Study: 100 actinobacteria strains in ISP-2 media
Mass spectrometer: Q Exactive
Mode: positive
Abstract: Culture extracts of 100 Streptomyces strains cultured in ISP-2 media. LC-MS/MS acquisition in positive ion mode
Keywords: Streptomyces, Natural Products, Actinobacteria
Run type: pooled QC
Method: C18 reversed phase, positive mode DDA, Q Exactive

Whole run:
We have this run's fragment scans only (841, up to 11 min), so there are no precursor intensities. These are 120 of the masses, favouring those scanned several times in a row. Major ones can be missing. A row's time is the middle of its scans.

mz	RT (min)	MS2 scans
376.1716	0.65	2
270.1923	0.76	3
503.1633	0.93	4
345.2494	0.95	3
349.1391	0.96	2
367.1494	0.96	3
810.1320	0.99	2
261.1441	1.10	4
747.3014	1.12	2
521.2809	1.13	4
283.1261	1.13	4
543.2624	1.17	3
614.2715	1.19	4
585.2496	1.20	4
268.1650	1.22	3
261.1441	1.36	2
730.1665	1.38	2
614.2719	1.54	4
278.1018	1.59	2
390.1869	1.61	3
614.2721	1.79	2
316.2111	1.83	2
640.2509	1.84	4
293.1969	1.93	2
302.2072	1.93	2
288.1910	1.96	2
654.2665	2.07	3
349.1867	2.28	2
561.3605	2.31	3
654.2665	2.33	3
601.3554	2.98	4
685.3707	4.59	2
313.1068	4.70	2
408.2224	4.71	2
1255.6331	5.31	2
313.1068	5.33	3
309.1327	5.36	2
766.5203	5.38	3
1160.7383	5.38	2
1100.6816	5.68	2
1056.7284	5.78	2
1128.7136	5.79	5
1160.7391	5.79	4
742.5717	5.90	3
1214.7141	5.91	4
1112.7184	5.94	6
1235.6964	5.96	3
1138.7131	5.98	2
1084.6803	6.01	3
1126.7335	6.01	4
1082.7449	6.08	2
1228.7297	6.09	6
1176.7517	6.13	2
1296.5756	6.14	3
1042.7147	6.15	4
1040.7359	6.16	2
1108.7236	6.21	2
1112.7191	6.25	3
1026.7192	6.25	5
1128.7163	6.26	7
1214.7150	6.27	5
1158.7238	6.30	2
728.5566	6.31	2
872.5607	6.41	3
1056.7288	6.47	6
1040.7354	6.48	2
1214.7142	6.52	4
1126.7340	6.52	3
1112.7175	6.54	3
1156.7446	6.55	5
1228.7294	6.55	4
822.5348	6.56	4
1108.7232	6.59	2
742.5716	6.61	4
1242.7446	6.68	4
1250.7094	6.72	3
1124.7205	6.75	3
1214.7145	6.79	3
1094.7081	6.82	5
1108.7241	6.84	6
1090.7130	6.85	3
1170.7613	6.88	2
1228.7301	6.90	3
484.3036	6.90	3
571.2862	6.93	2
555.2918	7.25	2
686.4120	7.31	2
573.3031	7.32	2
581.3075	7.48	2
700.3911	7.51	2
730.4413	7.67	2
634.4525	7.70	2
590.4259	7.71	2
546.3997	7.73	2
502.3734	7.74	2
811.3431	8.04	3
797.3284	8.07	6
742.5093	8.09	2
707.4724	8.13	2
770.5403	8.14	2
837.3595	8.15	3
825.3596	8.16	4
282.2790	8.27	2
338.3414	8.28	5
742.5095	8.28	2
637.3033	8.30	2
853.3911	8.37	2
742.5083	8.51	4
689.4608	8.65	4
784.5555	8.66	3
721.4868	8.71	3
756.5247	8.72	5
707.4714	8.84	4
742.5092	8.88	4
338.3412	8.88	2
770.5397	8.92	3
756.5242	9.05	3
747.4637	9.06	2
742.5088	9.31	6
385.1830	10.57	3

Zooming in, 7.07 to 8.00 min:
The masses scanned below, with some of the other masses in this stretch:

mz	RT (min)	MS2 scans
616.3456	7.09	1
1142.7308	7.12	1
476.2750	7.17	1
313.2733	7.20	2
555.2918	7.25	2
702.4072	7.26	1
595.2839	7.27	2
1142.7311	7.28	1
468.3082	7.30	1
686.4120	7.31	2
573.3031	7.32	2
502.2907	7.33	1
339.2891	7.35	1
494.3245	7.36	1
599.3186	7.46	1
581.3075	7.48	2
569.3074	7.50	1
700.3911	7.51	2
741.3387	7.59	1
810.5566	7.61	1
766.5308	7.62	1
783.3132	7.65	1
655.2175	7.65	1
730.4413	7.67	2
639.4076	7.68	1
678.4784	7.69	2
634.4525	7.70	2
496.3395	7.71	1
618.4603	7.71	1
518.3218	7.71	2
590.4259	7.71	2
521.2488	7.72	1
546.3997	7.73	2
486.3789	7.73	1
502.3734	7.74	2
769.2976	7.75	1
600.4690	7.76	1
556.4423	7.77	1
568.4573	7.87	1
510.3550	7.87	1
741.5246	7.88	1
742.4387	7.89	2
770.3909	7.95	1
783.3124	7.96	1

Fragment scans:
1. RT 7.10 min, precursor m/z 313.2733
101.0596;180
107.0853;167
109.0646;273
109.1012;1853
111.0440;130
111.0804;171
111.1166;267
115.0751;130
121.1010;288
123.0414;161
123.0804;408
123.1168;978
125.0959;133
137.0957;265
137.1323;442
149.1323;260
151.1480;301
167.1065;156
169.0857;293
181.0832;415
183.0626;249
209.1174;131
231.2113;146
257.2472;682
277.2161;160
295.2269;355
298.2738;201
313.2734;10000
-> The ion is C19H37O3+.
Peak assignments:
313.2734 = precursor
257.2472 = C16H33O2+ (loss of C3H4O)
231.2113 = C17H27+
167.1065 = C10H15O2+
151.1480 = C11H19+ (loss of C8H18O3)
149.1323 = C11H17+
137.1323 = C10H17+ (loss of C9H20O3)
137.0957 = C9H13O+
125.0959 = C8H13O+ (loss of C11H24O2)
123.1168 = C9H15+ (loss of C10H22O3)
123.0804 = C8H11O+
121.1010 = C9H13+
115.0751 = C6H11O2+ (loss of C13H26O)
111.1166 = C8H15+
111.0804 = C7H11O+
111.0440 = C6H7O2+
109.1012 = C8H13+
109.0646 = C7H9O+
107.0853 = C8H11+
101.0596 = C5H9O2+

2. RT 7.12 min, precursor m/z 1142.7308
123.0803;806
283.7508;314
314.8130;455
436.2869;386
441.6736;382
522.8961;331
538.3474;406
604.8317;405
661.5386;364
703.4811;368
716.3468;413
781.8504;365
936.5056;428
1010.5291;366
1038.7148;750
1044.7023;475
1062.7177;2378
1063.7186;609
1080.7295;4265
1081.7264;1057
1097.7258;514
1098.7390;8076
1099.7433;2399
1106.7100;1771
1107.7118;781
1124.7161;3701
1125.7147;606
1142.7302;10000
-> Tentatively Niphimycin, CNC(=N)NCCCC=CCCCC(C)CC(C)C1OC(=O)C(C)C(O)C=CC(C)C(O)CC(O)C(C)C(O)CCC(C)C(O)CC2(O)OC(CC(OC(=O)CC(=O)O)CC(O)CC(O)C(C)C(O)C=CC=CC1C)CC(O)C2O or a related isomer (C59H103N3O18, [M+H]+). Class: Macrolides and analogues.
Peak assignments:
1142.7302 = precursor
1106.7100 = C59H100N3O16+ (loss of 2 H2O)
1098.7390 = C58H104N3O16+ (loss of CO2)
1080.7295 = C58H102N3O15+ (loss of CH2O3)
1062.7177 = C58H100N3O14+ (loss of CH4O4)
716.3468 = C34H54NO15+
123.0803 = C8H11O+
Ranked candidates for C59H103N3O18 [M+H]+:
0.25 Niphimycin, CNC(=N)NCCCC=CCCCC(C)CC(C)C1OC(=O)C(C)C(O)C=CC(C)C(O)CC(O)C(C)C(O)CCC(C)C(O)CC2(O)OC(CC(OC(=O)CC(=O)O)CC(O)CC(O)C(C)C(O)C=CC=CC1C)CC(O)C2O
0.21 Scopafungin, CC(CCCC=CCCCN(C)C(=N)N)CC(C)C1OC(=O)C(C)C(O)C=CC(C)C(O)C(C)C(O)C(C)C(O)CCCC(O)CC2(O)OC(CC(OC(=O)CC(=O)O)CC(O)CC(O)C(C)C(O)C=CC=CC1C)CC(O)C2O
0.11 niphimycin C, CN=C(N)NCCCC=CCCCC(C)CC(C)C1OC(=O)C(C)C(O)C=CC(C)C(O)CC(O)C(C)C(O)CCC(C)C(O)CC2(O)OC(CC(O)CC(OC(=O)CC(=O)O)CC(O)C(C)C(O)C=CC=CC1C)CC(O)C2O
0.43 something else

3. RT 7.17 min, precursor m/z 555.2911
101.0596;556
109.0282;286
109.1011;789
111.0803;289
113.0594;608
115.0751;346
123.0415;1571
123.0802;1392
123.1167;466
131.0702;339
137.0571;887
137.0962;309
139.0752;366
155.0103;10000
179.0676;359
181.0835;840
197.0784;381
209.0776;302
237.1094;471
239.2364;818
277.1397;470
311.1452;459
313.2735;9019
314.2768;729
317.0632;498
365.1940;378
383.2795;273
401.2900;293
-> A weak lead: LPI 16:0, C25H49O12P, [M+H-H2O]+. A better scan would help confirm this.
Peak assignments:
317.0632 = C9H18O10P+
313.2735 = C19H37O3+
239.2364 = C16H31O+
155.0103 = C3H8O5P+
123.1167 = C9H15+
123.0802 = C8H11O+
113.0594 = C6H9O2+
109.1011 = C8H13+
101.0596 = C5H9O2+

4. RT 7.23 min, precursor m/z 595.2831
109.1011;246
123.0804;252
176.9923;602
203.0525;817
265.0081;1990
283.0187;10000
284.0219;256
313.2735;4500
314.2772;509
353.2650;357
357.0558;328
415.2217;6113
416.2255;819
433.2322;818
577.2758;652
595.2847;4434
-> Probably LPI 16:0, C25H49O12P, as [M+Na]+.
Peak assignments:
595.2847 = precursor
577.2758 = C25H47NaO11P+ (loss of H2O)
433.2322 = C19H39NaO7P+ (loss of C6H10O5)
415.2217 = C19H37NaO6P+ (loss of C6H12O6)
313.2735 = C19H37O3+
283.0187 = C6H13NaO9P+
265.0081 = C6H11NaO8P+
203.0525 = C6H12NaO6+
176.9923 = C3H7NaO5P+

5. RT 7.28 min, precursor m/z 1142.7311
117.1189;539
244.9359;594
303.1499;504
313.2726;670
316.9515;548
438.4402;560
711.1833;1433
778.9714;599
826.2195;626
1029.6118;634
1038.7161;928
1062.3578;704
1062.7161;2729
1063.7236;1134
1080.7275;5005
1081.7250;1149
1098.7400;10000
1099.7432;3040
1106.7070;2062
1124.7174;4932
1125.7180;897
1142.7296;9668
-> Tentatively Niphimycin, CNC(=N)NCCCC=CCCCC(C)CC(C)C1OC(=O)C(C)C(O)C=CC(C)C(O)CC(O)C(C)C(O)CCC(C)C(O)CC2(O)OC(CC(OC(=O)CC(=O)O)CC(O)CC(O)C(C)C(O)C=CC=CC1C)CC(O)C2O or a related isomer (C59H103N3O18, [M+H]+).
Peak assignments:
1142.7296 = precursor
1124.7174 = C59H102N3O17+ (loss of H2O)
1106.7070 = C59H100N3O16+ (loss of 2 H2O)
1098.7400 = C58H104N3O16+ (loss of CO2)
1062.7161 = C55H102N2O17+•
1029.6118 = C52H89N2O18+ (loss of C7H15N)
313.2726 = C19H37O3+
303.1499 = C20H19N2O+
Ranked candidates for C59H103N3O18 [M+H]+:
0.25 Niphimycin, CNC(=N)NCCCC=CCCCC(C)CC(C)C1OC(=O)C(C)C(O)C=CC(C)C(O)CC(O)C(C)C(O)CCC(C)C(O)CC2(O)OC(CC(OC(=O)CC(=O)O)CC(O)CC(O)C(C)C(O)C=CC=CC1C)CC(O)C2O
0.21 Scopafungin, CC(CCCC=CCCCN(C)C(=N)N)CC(C)C1OC(=O)C(C)C(O)C=CC(C)C(O)C(C)C(O)C(C)C(O)CCCC(O)CC2(O)OC(CC(OC(=O)CC(=O)O)CC(O)CC(O)C(C)C(O)C=CC=CC1C)CC(O)C2O
0.11 niphimycin C, CN=C(N)NCCCC=CCCCC(C)CC(C)C1OC(=O)C(C)C(O)C=CC(C)C(O)CC(O)C(C)C(O)CCC(C)C(O)CC2(O)OC(CC(O)CC(OC(=O)CC(=O)O)CC(O)C(C)C(O)C=CC=CC1C)CC(O)C2O
0.43 something else

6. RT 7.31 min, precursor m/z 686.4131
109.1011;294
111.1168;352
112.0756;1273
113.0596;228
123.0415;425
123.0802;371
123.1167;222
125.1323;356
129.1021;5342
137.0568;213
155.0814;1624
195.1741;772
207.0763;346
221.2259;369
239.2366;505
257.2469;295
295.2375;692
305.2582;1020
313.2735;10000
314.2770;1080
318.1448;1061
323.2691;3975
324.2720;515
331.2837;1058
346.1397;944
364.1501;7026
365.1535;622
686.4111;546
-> Fragments with one fitting formula: 155.0814 C7H11N2O2+, 129.1021 C6H13N2O+, 112.0756 C6H10NO+.

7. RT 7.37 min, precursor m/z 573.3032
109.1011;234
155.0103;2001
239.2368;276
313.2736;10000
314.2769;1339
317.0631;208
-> Comes out with scan 4, and together they fit one molecule, C25H49O12P, as [M+Na]+ there and [M+H]+ here. Probably LPI 16:0, C25H49O12P, as [M+H]+.
Peak assignments:
313.2736 = C19H37O3+
155.0103 = C3H8O5P+

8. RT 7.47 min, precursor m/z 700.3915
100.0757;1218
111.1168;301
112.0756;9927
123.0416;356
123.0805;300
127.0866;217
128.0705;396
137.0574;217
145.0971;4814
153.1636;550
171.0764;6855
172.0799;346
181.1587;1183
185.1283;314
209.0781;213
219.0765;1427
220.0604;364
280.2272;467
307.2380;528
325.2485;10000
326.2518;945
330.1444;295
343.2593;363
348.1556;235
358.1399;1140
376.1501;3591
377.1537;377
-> Tentatively CCCCCCCC(OC(=O)C(CCCCNC=O)NC(=O)c1nc(-c2ccccc2O)oc1C)C(C)(C)C(=O)NC1CCCCN(O)C1=O or a related isomer (C36H53N5O9, [M+H]+).
Peak assignments:
376.1501 = C18H22N3O6+
358.1399 = C18H20N3O5+
325.2485 = C18H33N2O3+
307.2380 = C18H31N2O2+
280.2272 = C17H30NO2+
219.0765 = C11H11N2O3+
181.1587 = C12H21O+
171.0764 = C7H11N2O3+
153.1636 = C11H21+
145.0971 = C6H13N2O2+
112.0756 = C6H10NO+
100.0757 = C5H10NO+
Ranked candidates for C36H53N5O9 [M+H]+:
0.29 CCCCCCCC(OC(=O)C(CCCCNC=O)NC(=O)c1nc(-c2ccccc2O)oc1C)C(C)(C)C(=O)NC1CCCCN(O)C1=O
0.71 something else

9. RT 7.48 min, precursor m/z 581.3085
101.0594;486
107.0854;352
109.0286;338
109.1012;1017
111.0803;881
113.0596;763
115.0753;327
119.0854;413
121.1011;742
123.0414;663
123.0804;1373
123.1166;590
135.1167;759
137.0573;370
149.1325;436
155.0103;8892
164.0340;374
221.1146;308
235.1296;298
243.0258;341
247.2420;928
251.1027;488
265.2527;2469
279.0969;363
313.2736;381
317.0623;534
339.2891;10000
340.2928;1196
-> Fragments with one fitting formula: 135.1167 C10H15+, 123.1166 C9H15+, 123.0804 C8H11O+, 121.1011 C9H13+, 113.0596 C6H9O2+, 111.0803 C7H11O+, 109.1012 C8H13+.

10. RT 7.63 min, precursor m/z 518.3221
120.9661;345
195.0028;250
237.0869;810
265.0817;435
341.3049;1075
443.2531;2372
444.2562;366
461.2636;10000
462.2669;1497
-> Likely formula C24H50NO7P ([M+Na]+, ion C24H50NNaO7P+).
Peak assignments:
461.2636 = C21H43NaO7P+ (loss of C3H7N)
443.2531 = C21H41NaO6P+ (loss of C3H9NO)
341.3049 = C21H41O3+ (loss of C3H9NNaO4P)
265.0817 = C8H19NaO6P+
237.0869 = C7H19NaO5P+

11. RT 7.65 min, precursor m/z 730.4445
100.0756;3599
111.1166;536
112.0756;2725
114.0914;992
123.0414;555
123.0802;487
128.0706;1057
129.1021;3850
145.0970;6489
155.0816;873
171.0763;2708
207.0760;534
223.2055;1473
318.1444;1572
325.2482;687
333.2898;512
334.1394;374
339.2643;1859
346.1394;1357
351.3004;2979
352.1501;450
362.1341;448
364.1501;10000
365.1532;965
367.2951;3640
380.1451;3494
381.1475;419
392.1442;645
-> Fragments with one fitting formula: 171.0763 C7H11N2O3+, 155.0816 C7H11N2O2+, 145.0970 C6H13N2O2+, 129.1021 C6H13N2O+, 128.0706 C6H10NO2+, 114.0914 C6H12NO+, 112.0756 C6H10NO+, 111.1166 C8H15+, 100.0756 C5H10NO+.

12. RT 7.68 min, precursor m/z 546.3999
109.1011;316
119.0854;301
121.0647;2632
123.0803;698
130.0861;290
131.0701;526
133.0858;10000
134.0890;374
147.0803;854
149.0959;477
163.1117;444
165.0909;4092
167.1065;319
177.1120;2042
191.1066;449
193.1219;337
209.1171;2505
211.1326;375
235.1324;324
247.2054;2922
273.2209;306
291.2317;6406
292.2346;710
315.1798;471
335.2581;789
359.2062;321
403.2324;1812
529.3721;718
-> Tentatively CCCCCCCCCc1ccc(OCCOCCOCCOCCOCCOCCOCCO)cc1 or a related isomer (C29H52O8, [M+NH4]+).
Peak assignments:
529.3721 = C29H53O8+ (loss of NH3)
403.2324 = C20H35O8+ (loss of C9H21N)
315.1798 = C16H27O6+
291.2317 = C19H31O2+
247.2054 = C17H27O+
209.1171 = C12H17O3+
191.1066 = C12H15O2+
165.0909 = C10H13O2+
163.1117 = C11H15O+
149.0959 = C10H13O+
147.0803 = C10H11O+
131.0701 = C6H11O3+
123.0803 = C8H11O+
121.0647 = C8H9O+
Ranked candidates for C29H52O8 [M+NH4]+:
0.21 CCCCCCCCCc1ccc(OCCOCCOCCOCCOCCOCCOCCO)cc1
0.17 CCCCCCC(C)(C)c1ccc(OCCOCCOCCOCCOCCOCCOCCO)cc1
0.62 something else

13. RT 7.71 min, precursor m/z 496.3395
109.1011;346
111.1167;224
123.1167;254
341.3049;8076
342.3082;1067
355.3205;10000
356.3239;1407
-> Comes out with scan 10, and together they fit one molecule, C24H50NO7P, as [M+Na]+ there and [M+H]+ here. Fragments are those of a lysophosphatidylethanolamine. Mass fits LPE 19:0, C24H50NO7P, as [M+H]+.
Peak assignments:
355.3205 = C22H43O3+ (loss of C2H8NO4P)
341.3049 = C21H41O3+ (loss of C3H10NO4P)

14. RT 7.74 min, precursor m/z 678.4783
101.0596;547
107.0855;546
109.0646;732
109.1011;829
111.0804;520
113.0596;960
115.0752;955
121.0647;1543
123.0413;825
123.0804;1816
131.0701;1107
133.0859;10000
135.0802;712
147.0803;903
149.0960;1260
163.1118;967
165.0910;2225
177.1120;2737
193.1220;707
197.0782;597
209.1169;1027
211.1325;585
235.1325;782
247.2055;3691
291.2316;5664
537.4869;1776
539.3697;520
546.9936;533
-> Tentatively CCCCCCCCCc1ccc(OCCOCCOCCOCCOCCOCCOCCOCCOCCOCCO)cc1 or a related isomer (C35H64O11, [M+NH4]+).
Peak assignments:
537.4869 = C34H65O4+ (loss of CH3NO7)
291.2316 = C19H31O2+
247.2055 = C17H27O+
235.1325 = C14H19O3+
211.1325 = C12H19O3+
209.1169 = C12H17O3+
193.1220 = C12H17O2+
177.1120 = C8H17O4+
165.0910 = C10H13O2+
163.1118 = C11H15O+
149.0960 = C10H13O+
147.0803 = C10H11O+
135.0802 = C9H11O+
133.0859 = C6H13O3+
131.0701 = C6H11O3+
123.0804 = C8H11O+
121.0647 = C8H9O+
115.0752 = C6H11O2+
113.0596 = C6H9O2+
111.0804 = C7H11O+
109.1011 = C8H13+
109.0646 = C7H9O+
107.0855 = C8H11+
101.0596 = C5H9O2+
Ranked candidates for C35H64O11 [M+NH4]+:
0.20 CCCCCCCCCc1ccc(OCCOCCOCCOCCOCCOCCOCCOCCOCCOCCO)cc1
0.03 CCCCCC(C)(CC)c1ccc(OCCOCCOCCOCCOCCOCCOCCOCCOCCOCCO)cc1
0.77 something else

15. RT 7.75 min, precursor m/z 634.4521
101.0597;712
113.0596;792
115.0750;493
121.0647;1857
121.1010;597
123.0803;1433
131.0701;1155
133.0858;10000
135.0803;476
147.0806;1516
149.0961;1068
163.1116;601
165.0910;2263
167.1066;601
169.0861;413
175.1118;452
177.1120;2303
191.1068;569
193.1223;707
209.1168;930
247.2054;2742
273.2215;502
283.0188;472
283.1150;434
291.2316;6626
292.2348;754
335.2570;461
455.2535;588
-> Tentatively Nonoxynol-9, CCCCCCCCCc1ccc(OCCOCCOCCOCCOCCOCCOCCOCCOCCO)cc1 (C33H60O10, [M+NH4]+). Class: Phenol ethers.
Peak assignments:
335.2570 = C21H35O3+
291.2316 = C19H31O2+
273.2215 = C19H29O+
247.2054 = C17H27O+
209.1168 = C12H17O3+
193.1223 = C12H17O2+
191.1068 = C12H15O2+
177.1120 = C8H17O4+
175.1118 = C12H15O+
169.0861 = C9H13O3+
167.1066 = C10H15O2+
165.0910 = C10H13O2+
163.1116 = C11H15O+
149.0961 = C10H13O+
147.0806 = C10H11O+
135.0803 = C9H11O+
133.0858 = C6H13O3+
131.0701 = C6H11O3+
123.0803 = C8H11O+
121.1010 = C9H13+
121.0647 = C8H9O+
115.0750 = C6H11O2+
113.0596 = C6H9O2+
101.0597 = C5H9O2+
Ranked candidates for C33H60O10 [M+NH4]+:
0.64 Nonoxynol-9, CCCCCCCCCc1ccc(OCCOCCOCCOCCOCCOCCOCCOCCOCCO)cc1
0.06 CCC(C)CC(C)(CC)c1ccc(OCCOCCOCCOCCOCCOCCOCCOCCOCCO)cc1
0.05 CCC(C)CCC(CC)c1ccc(OCCOCCOCCOCCOCCOCCOCCOCCOCCO)cc1
0.04 CCCCCCC(C)(C)c1ccc(OCCOCCOCCOCCOCCOCCOCCOCCOCCO)cc1
0.21 something else

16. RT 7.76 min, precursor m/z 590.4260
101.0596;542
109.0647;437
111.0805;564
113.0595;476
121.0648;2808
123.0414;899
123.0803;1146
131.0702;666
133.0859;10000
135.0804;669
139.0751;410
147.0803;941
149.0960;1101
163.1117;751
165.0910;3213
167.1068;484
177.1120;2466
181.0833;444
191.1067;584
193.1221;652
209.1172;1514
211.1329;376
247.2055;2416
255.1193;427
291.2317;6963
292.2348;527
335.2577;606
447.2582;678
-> Tentatively CCCCCCCCCc1ccc(OCCOCCOCCOCCOCCOCCOCCOCCO)cc1 or a related isomer (C31H56O9, [M+NH4]+).
Peak assignments:
447.2582 = C22H39O9+ (loss of C9H21N)
291.2317 = C19H31O2+
247.2055 = C17H27O+
209.1172 = C12H17O3+
193.1221 = C12H17O2+
191.1067 = C12H15O2+
167.1068 = C10H15O2+
165.0910 = C10H13O2+
163.1117 = C11H15O+
149.0960 = C10H13O+
147.0803 = C10H11O+
139.0751 = C8H11O2+
135.0804 = C9H11O+
131.0702 = C6H11O3+
123.0803 = C8H11O+
121.0648 = C8H9O+
113.0595 = C6H9O2+
111.0805 = C7H11O+
109.0647 = C7H9O+
101.0596 = C5H9O2+
Ranked candidates for C31H56O9 [M+NH4]+:
0.32 CCCCCCCCCc1ccc(OCCOCCOCCOCCOCCOCCOCCOCCO)cc1
0.06 CCCCCCC(C)(C)c1ccc(OCCOCCOCCOCCOCCOCCOCCOCCO)cc1
0.04 CCC(C)CCC(CC)c1ccc(OCCOCCOCCOCCOCCOCCOCCOCCO)cc1
0.04 CCCCC(CCCC)c1ccc(OCCOCCOCCOCCOCCOCCOCCOCCO)cc1
0.03 CCCCCC(C)(CC)c1ccc(OCCOCCOCCOCCOCCOCCOCCOCCO)cc1
0.51 something else

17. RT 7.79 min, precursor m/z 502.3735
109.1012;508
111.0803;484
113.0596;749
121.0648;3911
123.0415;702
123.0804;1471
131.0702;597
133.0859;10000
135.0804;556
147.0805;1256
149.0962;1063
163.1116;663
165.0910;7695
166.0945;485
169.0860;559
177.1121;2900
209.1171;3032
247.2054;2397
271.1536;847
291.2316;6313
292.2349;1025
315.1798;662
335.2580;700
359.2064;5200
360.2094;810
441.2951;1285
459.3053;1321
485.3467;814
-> Tentatively CCCCCCCCCc1ccc(OCCOCCOCCOCCOCCOCCO)cc1 or a related isomer (C27H48O7, [M+NH4]+).
Peak assignments:
485.3467 = C27H49O7+ (loss of NH3)
359.2064 = C18H31O7+ (loss of C9H21N)
315.1798 = C16H27O6+ (loss of C11H25NO)
271.1536 = C14H23O5+
247.2054 = C17H27O+
209.1171 = C12H17O3+
169.0860 = C9H13O3+
165.0910 = C10H13O2+
163.1116 = C11H15O+
149.0962 = C10H13O+
147.0805 = C10H11O+
135.0804 = C9H11O+
131.0702 = C6H11O3+
123.0804 = C8H11O+
121.0648 = C8H9O+
113.0596 = C6H9O2+
111.0803 = C7H11O+
109.1012 = C8H13+
Ranked candidates for C27H48O7 [M+NH4]+:
0.37 CCCCCCCCCc1ccc(OCCOCCOCCOCCOCCOCCO)cc1
0.29 CCCCCCC(C)(C)c1ccc(OCCOCCOCCOCCOCCOCCO)cc1
0.04 CCC(C)CCC(CC)c1ccc(OCCOCCOCCOCCOCCOCCO)cc1
0.30 something else

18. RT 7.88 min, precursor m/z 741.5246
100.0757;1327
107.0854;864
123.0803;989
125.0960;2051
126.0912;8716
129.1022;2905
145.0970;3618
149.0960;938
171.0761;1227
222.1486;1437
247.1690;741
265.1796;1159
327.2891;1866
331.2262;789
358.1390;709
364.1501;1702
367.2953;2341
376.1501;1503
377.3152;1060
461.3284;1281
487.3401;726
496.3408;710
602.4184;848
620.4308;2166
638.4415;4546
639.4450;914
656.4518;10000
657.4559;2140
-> Likely formula C40H69NO10 ([M+NH4]+, ion C40H73N2O10+).
Peak assignments:
656.4518 = C39H62NO7+
638.4415 = C39H60NO6+
377.3152 = C23H41N2O2+
367.2953 = C21H39N2O3+
331.2262 = C21H31O3+
327.2891 = C20H39O3+
265.1796 = C16H25O3+
247.1690 = C16H23O2+
222.1486 = C13H20NO2+
171.0761 = C7H11N2O3+
149.0960 = C10H13O+
145.0970 = C6H13N2O2+
129.1022 = C6H13N2O+
126.0912 = C7H12NO+
125.0960 = C8H13O+
123.0803 = C8H11O+
107.0854 = C8H11+
100.0757 = C5H10NO+
Ranked candidates for C40H69NO10 [M+NH4]+:
0.13 COC1CC(CC2CCC(C)C(C(C)C(N)=O)O2)OC2(OC(C)(C3CCC(C)(C4OC(C5OC(O)(CO)C(C)CC5C)CC4C)O3)CC2C)C1C (in silico)
0.03 COC1CC(CC(O)CCC(C)C=C(C)C(N)=O)OC2(OC(C)(C3CCC(C)(C4OC(C5OC(O)(CO)C(C)CC5C)CC4C)O3)CC2C)C1C (in silico)
0.84 something else

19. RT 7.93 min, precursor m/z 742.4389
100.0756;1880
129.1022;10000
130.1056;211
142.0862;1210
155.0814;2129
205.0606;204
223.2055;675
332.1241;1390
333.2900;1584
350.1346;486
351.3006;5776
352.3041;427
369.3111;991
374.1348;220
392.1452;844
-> Likely Nocardimicin C, CCCCCCCCCCCC(OC(=O)C(CCCCN(O)C(C)=O)NC(=O)c1coc(-c2ccccc2O)n1)C(C)C(=O)NC1CCCCNC1=O or a close isomer (C39H59N5O9, [M+H]+).
Peak assignments:
392.1452 = C18H22N3O7+
369.3111 = C21H41N2O3+
351.3006 = C21H39N2O2+
350.1346 = C16H20N3O6+
333.2900 = C21H37N2O+
332.1241 = C16H18N3O5+
223.2055 = C15H27O+
155.0814 = C7H11N2O2+
142.0862 = C7H12NO2+
129.1022 = C6H13N2O+
100.0756 = C5H10NO+

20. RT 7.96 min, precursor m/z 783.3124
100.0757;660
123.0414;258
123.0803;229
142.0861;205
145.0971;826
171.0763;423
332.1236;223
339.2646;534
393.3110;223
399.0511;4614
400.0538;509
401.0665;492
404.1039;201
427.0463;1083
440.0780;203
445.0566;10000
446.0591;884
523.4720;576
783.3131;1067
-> Fragments with one fitting formula: 145.0971 C6H13N2O2+, 100.0757 C5H10NO+.

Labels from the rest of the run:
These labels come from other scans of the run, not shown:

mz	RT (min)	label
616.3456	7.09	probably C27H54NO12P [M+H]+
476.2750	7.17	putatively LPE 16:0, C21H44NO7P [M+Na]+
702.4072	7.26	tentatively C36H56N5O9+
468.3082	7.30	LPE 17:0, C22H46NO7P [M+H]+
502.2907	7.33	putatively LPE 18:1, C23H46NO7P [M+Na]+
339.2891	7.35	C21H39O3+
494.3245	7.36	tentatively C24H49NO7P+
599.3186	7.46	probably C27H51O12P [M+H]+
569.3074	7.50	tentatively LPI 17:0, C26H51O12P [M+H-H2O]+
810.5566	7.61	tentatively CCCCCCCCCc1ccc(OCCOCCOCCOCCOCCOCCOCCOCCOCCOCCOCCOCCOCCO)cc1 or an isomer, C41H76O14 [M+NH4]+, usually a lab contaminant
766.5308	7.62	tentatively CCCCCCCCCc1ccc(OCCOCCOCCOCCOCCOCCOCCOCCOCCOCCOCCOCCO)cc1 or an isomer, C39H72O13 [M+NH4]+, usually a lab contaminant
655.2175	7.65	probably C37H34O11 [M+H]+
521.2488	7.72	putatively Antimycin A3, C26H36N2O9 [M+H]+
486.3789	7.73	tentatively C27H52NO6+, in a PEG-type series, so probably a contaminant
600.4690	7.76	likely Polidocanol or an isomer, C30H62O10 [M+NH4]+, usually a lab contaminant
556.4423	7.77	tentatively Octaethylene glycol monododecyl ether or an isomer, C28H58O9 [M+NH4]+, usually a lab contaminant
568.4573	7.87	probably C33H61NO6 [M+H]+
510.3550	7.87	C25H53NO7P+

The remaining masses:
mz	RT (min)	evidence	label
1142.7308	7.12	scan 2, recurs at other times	tentatively Niphimycin or an isomer, C59H103N3O18 [M+H]+ (perhaps background, or a peak's tail)
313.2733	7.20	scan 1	C19H37O3+
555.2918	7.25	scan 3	tentatively LPI 16:0, C25H49O12P [M+H-H2O]+
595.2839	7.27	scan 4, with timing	probably [M+Na]+ of the molecule that gives 573.3031 (likely LPI 16:0)
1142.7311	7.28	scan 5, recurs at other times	tentatively Niphimycin or an isomer, C59H103N3O18 [M+H]+ (perhaps background, or a peak's tail)
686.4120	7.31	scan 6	unknown
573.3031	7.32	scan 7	likely LPI 16:0, C25H49O12P [M+H]+
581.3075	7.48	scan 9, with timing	probably [M+H-H2O]+ of the molecule that gives 599.3186 (C27H51O12P)
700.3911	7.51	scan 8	tentatively CCCCCCCC(OC(=O)C(CCCCNC=O)NC(=O)c1nc(-c2ccccc2O)oc1C)C(C)(C)C(=O)NC1CCCCN(O)C1=O or an isomer, C36H53N5O9 [M+H]+
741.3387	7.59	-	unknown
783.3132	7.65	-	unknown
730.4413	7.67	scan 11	unknown
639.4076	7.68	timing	probably [M+Na]+ of the molecule that gives 634.4525 (tentatively Nonoxynol-9), usually a lab contaminant
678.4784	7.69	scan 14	tentatively CCCCCCCCCc1ccc(OCCOCCOCCOCCOCCOCCOCCOCCOCCOCCO)cc1 or an isomer, C35H64O11 [M+NH4]+, usually a lab contaminant
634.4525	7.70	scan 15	tentatively Nonoxynol-9, C33H60O10 [M+NH4]+, usually a lab contaminant
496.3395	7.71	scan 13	LPE 19:0, C24H50NO7P [M+H]+
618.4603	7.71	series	likely a PEG-type polymer or detergent, one of a series 44.026 Da apart in neutral mass
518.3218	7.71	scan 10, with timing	probably [M+Na]+ of the molecule that gives 496.3395 (LPE 19:0)
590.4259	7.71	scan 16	tentatively CCCCCCCCCc1ccc(OCCOCCOCCOCCOCCOCCOCCOCCO)cc1 or an isomer, C31H56O9 [M+NH4]+, usually a lab contaminant
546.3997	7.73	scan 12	tentatively CCCCCCCCCc1ccc(OCCOCCOCCOCCOCCOCCOCCO)cc1 or an isomer, C29H52O8 [M+NH4]+, usually a lab contaminant
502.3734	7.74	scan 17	tentatively CCCCCCCCCc1ccc(OCCOCCOCCOCCOCCOCCO)cc1 or an isomer, C27H48O7 [M+NH4]+, usually a lab contaminant
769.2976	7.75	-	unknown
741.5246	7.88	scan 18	probably C40H69NO10 [M+NH4]+
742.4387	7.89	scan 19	likely Nocardimicin C or an isomer, C39H59N5O9 [M+H]+
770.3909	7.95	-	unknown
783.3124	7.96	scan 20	unknown

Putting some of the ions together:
- At 7.32 min, 2 masses probably come from one molecule, likely LPI 16:0 (C25H49O12P): 573.3031 [M+H]+ and 595.2839 [M+Na]+.
- At 7.46 min, 2 masses probably come from one molecule, C27H51O12P: 599.3186 [M+H]+ and 581.3075 [M+H-H2O]+.
- At 7.70 min, 2 masses probably come from one molecule, tentatively Nonoxynol-9 (C33H60O10), usually a lab contaminant: 634.4525 [M+NH4]+ and 639.4076 [M+Na]+.
- At 7.71 min, 2 masses probably come from one molecule, LPE 19:0 (C24H50NO7P): 496.3395 [M+H]+ and 518.3218 [M+Na]+.